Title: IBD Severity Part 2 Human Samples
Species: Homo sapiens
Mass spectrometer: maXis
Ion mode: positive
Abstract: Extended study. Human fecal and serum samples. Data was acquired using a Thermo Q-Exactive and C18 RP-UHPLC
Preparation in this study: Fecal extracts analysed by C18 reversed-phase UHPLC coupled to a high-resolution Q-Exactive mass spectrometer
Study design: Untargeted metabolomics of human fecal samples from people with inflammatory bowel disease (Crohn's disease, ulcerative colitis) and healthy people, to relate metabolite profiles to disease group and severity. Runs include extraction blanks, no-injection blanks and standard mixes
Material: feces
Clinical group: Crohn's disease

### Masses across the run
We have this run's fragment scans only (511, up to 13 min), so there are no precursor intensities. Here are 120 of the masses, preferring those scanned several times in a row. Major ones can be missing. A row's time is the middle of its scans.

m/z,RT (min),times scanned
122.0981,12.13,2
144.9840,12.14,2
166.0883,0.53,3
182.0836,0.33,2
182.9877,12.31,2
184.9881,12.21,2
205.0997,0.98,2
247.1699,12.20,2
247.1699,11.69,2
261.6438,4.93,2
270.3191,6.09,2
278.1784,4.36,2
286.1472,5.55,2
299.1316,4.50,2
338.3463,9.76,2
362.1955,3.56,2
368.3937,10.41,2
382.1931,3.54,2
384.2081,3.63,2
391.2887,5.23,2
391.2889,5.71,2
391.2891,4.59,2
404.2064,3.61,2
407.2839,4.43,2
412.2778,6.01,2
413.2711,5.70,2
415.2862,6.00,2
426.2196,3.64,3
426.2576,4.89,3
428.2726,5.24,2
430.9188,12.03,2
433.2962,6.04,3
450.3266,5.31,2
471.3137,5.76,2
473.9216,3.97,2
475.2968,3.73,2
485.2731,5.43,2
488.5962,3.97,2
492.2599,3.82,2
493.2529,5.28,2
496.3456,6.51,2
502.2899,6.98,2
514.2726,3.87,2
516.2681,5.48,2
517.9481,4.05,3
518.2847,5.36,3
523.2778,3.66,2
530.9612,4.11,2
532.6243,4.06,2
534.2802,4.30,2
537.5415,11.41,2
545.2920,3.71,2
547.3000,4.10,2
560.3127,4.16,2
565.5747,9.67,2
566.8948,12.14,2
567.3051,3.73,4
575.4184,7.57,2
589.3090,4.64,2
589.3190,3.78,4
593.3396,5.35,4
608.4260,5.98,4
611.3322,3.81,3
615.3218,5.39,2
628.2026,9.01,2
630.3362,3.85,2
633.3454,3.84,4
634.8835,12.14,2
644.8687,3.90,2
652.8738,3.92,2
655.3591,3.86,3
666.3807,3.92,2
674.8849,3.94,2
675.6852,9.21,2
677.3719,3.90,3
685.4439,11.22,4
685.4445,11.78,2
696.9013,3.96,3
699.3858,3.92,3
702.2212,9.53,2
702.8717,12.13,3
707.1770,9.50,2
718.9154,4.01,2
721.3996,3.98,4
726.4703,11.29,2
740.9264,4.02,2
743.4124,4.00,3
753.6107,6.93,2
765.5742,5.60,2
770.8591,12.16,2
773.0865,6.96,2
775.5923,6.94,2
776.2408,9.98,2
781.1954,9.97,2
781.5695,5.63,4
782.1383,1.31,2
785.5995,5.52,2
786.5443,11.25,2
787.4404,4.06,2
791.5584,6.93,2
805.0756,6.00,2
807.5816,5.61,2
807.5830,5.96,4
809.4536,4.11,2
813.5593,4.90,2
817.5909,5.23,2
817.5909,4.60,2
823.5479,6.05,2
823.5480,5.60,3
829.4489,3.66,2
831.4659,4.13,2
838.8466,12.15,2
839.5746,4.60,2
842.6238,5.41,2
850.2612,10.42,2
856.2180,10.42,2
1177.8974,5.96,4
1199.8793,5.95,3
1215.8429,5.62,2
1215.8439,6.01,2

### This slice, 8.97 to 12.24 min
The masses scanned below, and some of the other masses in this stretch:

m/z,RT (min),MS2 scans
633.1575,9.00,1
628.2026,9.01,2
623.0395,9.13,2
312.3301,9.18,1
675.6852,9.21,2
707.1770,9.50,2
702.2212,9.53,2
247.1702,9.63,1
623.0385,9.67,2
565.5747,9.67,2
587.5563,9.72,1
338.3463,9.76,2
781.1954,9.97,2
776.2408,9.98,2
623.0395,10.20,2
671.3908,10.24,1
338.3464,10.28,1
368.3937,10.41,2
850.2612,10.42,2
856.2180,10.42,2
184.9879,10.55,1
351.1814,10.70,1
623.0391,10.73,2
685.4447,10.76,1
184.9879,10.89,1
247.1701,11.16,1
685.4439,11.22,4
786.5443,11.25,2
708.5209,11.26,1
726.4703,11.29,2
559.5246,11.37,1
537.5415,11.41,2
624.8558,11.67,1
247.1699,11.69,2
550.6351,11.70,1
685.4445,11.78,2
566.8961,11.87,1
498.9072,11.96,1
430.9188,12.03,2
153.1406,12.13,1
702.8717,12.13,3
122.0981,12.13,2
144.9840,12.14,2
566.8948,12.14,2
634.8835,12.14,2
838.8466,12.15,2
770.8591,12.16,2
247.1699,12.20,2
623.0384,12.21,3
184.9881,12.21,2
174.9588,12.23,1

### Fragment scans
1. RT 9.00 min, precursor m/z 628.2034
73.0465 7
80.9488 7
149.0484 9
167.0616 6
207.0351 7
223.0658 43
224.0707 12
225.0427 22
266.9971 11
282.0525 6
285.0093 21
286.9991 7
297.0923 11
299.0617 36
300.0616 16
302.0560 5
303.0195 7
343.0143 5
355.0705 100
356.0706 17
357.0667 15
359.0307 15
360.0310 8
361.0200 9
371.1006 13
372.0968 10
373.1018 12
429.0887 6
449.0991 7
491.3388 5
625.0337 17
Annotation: Likely siloxane background ion.

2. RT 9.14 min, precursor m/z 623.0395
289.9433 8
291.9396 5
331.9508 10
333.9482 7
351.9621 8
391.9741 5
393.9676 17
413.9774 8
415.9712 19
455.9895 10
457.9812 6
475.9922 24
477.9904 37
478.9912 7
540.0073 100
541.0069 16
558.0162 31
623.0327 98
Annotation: Likely inorganic or metal-containing ion. A better scan would help confirm this.

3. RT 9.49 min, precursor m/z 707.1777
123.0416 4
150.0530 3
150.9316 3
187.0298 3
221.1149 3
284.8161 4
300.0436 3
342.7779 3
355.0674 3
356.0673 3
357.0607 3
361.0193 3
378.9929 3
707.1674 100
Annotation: Best ion formula, uncertain: C30H36NaO18+. Another ion of the same compound would help confirm this.

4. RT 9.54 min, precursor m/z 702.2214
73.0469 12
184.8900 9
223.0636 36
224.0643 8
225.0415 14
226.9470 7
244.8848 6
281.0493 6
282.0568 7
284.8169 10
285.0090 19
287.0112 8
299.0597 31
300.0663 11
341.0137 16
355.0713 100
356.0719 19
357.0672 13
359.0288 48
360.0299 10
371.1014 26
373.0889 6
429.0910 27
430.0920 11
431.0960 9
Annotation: Likely siloxane background ion.

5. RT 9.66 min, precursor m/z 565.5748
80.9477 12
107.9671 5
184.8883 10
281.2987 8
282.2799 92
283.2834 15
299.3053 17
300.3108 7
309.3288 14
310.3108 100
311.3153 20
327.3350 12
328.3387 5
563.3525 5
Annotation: Peaks explained: 310.3108 C20H40NO+, 299.3053 C18H39N2O+, 282.2799 C18H36NO+. Likely N-[2-(hexadecanoylamino)ethyl]octadecanamide, CCCCCCCCCCCCCCCCCC(=O)NCCNC(=O)CCCCCCCCCCCCCCC or a close isomer (C36H72N2O2, [M+H]+). Class: Fatty Acyls.

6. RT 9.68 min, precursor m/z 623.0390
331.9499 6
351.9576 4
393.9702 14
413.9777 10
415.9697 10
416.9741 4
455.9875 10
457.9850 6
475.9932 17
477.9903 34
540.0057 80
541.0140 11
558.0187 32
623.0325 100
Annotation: Likely inorganic or metal-containing ion.

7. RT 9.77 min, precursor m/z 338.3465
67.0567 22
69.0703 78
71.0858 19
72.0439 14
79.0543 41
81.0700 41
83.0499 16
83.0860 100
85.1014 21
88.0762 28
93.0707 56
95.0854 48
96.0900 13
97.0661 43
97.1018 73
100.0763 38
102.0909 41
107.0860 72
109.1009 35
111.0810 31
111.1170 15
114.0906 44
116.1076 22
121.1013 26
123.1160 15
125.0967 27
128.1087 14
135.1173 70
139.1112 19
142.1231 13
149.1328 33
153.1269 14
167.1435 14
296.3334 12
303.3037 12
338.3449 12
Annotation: Likely formula C22H43NO ([M+H]+, ion C22H44NO+).

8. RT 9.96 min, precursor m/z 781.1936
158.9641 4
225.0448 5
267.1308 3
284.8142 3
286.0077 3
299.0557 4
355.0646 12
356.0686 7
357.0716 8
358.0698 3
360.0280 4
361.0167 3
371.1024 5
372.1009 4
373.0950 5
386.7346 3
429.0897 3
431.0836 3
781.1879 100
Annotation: Likely siloxane background ion. A better scan would help confirm this.

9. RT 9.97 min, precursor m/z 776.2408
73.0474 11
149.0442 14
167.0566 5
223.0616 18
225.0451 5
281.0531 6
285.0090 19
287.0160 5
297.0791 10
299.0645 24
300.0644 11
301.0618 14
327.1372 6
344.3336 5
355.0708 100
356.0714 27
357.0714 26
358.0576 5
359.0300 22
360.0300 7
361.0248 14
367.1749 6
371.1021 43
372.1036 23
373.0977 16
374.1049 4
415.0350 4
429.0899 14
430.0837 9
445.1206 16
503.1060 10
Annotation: Likely siloxane background ion.

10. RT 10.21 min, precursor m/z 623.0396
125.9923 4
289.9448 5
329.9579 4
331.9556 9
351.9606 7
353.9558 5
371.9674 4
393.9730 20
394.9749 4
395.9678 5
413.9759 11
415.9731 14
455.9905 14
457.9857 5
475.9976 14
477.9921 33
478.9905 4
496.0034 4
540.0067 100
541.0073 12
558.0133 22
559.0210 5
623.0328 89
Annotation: Likely inorganic or metal-containing ion. A better scan would help confirm this.

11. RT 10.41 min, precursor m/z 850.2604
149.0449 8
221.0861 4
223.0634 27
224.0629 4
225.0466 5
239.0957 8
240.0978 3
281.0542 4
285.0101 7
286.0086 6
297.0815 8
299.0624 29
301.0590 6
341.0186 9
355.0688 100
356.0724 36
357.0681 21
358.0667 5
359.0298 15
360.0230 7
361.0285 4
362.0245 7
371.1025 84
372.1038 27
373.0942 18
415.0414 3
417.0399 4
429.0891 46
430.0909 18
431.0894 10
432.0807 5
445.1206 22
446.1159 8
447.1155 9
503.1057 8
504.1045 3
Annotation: Likely siloxane background ion.

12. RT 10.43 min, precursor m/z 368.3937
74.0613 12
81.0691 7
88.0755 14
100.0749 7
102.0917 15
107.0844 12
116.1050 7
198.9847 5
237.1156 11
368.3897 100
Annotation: Tentatively N-hexyloctadecanamide, CCCCCCCCCCCCCCCCCC(=O)NCCCCCC or a related isomer (C24H49NO, [M+H]+). A better scan would help confirm this.
Structure candidates for C24H49NO [M+H]+, most likely first:
0.25 N-hexyloctadecanamide, CCCCCCCCCCCCCCCCCC(=O)NCCCCCC
0.03 N-dodecyldodecanamide, CCCCCCCCCCCCNC(=O)CCCCCCCCCCC
0.72 something else

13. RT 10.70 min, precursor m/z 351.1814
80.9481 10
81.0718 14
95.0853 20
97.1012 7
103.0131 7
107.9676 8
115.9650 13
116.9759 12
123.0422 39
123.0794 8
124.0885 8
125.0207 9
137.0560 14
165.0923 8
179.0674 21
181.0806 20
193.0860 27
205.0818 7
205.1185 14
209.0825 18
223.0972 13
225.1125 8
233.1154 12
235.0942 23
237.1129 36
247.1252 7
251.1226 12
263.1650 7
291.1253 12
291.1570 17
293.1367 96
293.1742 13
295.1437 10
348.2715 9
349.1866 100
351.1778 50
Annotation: Best ion formula, uncertain: C17H28NaO6+. This spectrum alone may not be enough to confirm it.

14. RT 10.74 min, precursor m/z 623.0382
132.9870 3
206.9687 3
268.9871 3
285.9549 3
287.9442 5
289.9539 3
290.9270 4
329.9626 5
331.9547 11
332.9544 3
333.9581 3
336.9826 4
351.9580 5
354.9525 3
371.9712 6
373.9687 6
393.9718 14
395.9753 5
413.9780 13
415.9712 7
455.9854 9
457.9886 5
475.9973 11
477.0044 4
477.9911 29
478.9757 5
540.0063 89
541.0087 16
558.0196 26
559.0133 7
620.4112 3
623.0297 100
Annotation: Likely inorganic or metal-containing ion. A better scan would help confirm this.

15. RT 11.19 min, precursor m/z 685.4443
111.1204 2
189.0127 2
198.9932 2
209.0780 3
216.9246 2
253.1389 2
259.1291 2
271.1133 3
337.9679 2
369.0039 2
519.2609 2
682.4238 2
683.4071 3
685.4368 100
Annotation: Best ion formula, uncertain: C42H63NaO4P+. Another ion of the same compound would help confirm this.

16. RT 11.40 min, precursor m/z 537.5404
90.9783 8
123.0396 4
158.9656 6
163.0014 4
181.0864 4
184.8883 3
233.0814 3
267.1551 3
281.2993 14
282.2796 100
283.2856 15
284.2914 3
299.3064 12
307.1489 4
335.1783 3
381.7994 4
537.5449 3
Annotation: Fragment formulas: 299.3064 C18H39N2O+, 282.2796 C18H36NO+. Tentatively N-[2-(hexadecanoylamino)ethyl]hexadecanamide, CCCCCCCCCCCCCCCC(=O)NCCNC(=O)CCCCCCCCCCCCCCC or a related isomer (C34H68N2O2, [M+H]+). Class: Fatty Acyls.

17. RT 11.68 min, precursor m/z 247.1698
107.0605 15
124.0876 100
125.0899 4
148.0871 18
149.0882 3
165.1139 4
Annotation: Best ion formula, uncertain: C12H19N6+.

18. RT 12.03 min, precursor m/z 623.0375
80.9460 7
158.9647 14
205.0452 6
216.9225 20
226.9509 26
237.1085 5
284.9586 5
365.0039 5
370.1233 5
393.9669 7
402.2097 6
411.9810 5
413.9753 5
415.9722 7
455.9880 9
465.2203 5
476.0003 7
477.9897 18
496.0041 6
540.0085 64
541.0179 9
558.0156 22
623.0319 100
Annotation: Likely inorganic or metal-containing ion. A better scan would help confirm this.

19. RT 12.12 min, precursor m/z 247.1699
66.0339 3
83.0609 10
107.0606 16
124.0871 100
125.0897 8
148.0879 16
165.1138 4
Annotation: Peaks explained: 165.1138 C8H13N4+, 148.0879 C8H10N3+, 124.0871 C6H10N3+, 107.0606 C6H7N2+, 83.0609 C4H7N2+. Best ion formula, uncertain: C12H19N6+.

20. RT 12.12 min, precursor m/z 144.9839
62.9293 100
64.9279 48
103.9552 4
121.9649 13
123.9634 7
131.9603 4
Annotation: Likely inorganic or metal-containing ion.

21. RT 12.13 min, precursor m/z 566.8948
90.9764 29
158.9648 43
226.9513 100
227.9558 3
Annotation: Likely inorganic or metal-containing ion.

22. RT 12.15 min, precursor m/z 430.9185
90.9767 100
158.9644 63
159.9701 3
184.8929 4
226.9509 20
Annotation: Reads as salt cluster ion (C6H6O12Na7+).

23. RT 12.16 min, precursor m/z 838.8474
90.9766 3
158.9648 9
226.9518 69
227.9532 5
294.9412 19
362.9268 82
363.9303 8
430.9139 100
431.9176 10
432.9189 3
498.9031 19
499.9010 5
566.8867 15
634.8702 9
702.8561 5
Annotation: Reads as salt cluster ion (C12H8O20F6Na11+). A better scan would help confirm this.

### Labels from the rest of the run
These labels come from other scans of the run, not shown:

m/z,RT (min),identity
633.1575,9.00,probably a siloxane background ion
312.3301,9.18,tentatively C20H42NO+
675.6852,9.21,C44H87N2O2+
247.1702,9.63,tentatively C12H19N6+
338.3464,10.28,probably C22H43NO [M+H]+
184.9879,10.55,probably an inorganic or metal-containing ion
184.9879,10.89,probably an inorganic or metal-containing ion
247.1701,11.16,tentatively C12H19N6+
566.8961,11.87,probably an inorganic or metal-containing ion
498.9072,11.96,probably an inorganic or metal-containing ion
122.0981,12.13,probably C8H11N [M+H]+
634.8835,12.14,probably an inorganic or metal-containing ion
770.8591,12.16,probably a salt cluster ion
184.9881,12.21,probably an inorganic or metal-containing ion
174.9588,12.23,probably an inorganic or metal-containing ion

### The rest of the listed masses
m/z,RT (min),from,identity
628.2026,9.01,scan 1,probably a siloxane background ion
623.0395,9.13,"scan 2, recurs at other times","probably an inorganic or metal-containing ion (perhaps background, or a peak's tail)"
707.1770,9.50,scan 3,tentatively C30H36NaO18+
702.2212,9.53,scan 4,probably a siloxane background ion
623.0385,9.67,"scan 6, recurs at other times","probably an inorganic or metal-containing ion (perhaps background, or a peak's tail)"
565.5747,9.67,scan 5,"likely N-[2-(hexadecanoylamino)ethyl]octadecanamide or an isomer, C36H72N2O2 [M+H]+, usually a lab contaminant"
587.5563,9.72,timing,"probably [M+Na]+ of the molecule that gives 565.5747 (likely N-[2-(hexadecanoylamino)ethyl]octadecanamide or an isomer), usually a lab contaminant"
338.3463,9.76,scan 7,probably C22H43NO [M+H]+
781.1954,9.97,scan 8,probably a siloxane background ion
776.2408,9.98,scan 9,probably a siloxane background ion
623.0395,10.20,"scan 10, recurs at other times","probably an inorganic or metal-containing ion (perhaps background, or a peak's tail)"
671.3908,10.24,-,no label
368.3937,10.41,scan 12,"tentatively N-hexyloctadecanamide or an isomer, C24H49NO [M+H]+"
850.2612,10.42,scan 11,probably a siloxane background ion
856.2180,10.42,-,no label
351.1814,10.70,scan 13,tentatively C17H28NaO6+
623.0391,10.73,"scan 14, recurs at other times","probably an inorganic or metal-containing ion (perhaps background, or a peak's tail)"
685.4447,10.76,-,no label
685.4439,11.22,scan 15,tentatively C42H63NaO4P+
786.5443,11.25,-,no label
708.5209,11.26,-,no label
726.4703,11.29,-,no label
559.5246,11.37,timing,"probably [M+Na]+ of the molecule that gives 537.5415 (tentatively N-[2-(hexadecanoylamino)ethyl]hexadecanamide or an isomer), usually a lab contaminant"
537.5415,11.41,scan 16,"tentatively N-[2-(hexadecanoylamino)ethyl]hexadecanamide or an isomer, C34H68N2O2 [M+H]+, usually a lab contaminant"
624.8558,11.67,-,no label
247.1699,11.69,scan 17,tentatively C12H19N6+
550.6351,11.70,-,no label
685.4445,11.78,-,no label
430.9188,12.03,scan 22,probably a salt cluster ion
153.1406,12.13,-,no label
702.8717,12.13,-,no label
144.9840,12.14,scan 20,probably an inorganic or metal-containing ion
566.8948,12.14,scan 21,probably an inorganic or metal-containing ion
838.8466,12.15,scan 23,probably a salt cluster ion
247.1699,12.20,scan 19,tentatively C12H19N6+
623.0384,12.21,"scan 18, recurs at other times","probably an inorganic or metal-containing ion (perhaps background, or a peak's tail)"

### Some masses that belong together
- At 9.67 min, 2 masses probably come from one molecule, likely N-[2-(hexadecanoylamino)ethyl]octadecanamide or an isomer (C36H72N2O2), usually a lab contaminant: 565.5747 [M+H]+ and 587.5563 [M+Na]+.
- At 11.41 min, 2 masses probably come from one molecule, tentatively N-[2-(hexadecanoylamino)ethyl]hexadecanamide or an isomer (C34H68N2O2), usually a lab contaminant: 537.5415 [M+H]+ and 559.5246 [M+Na]+.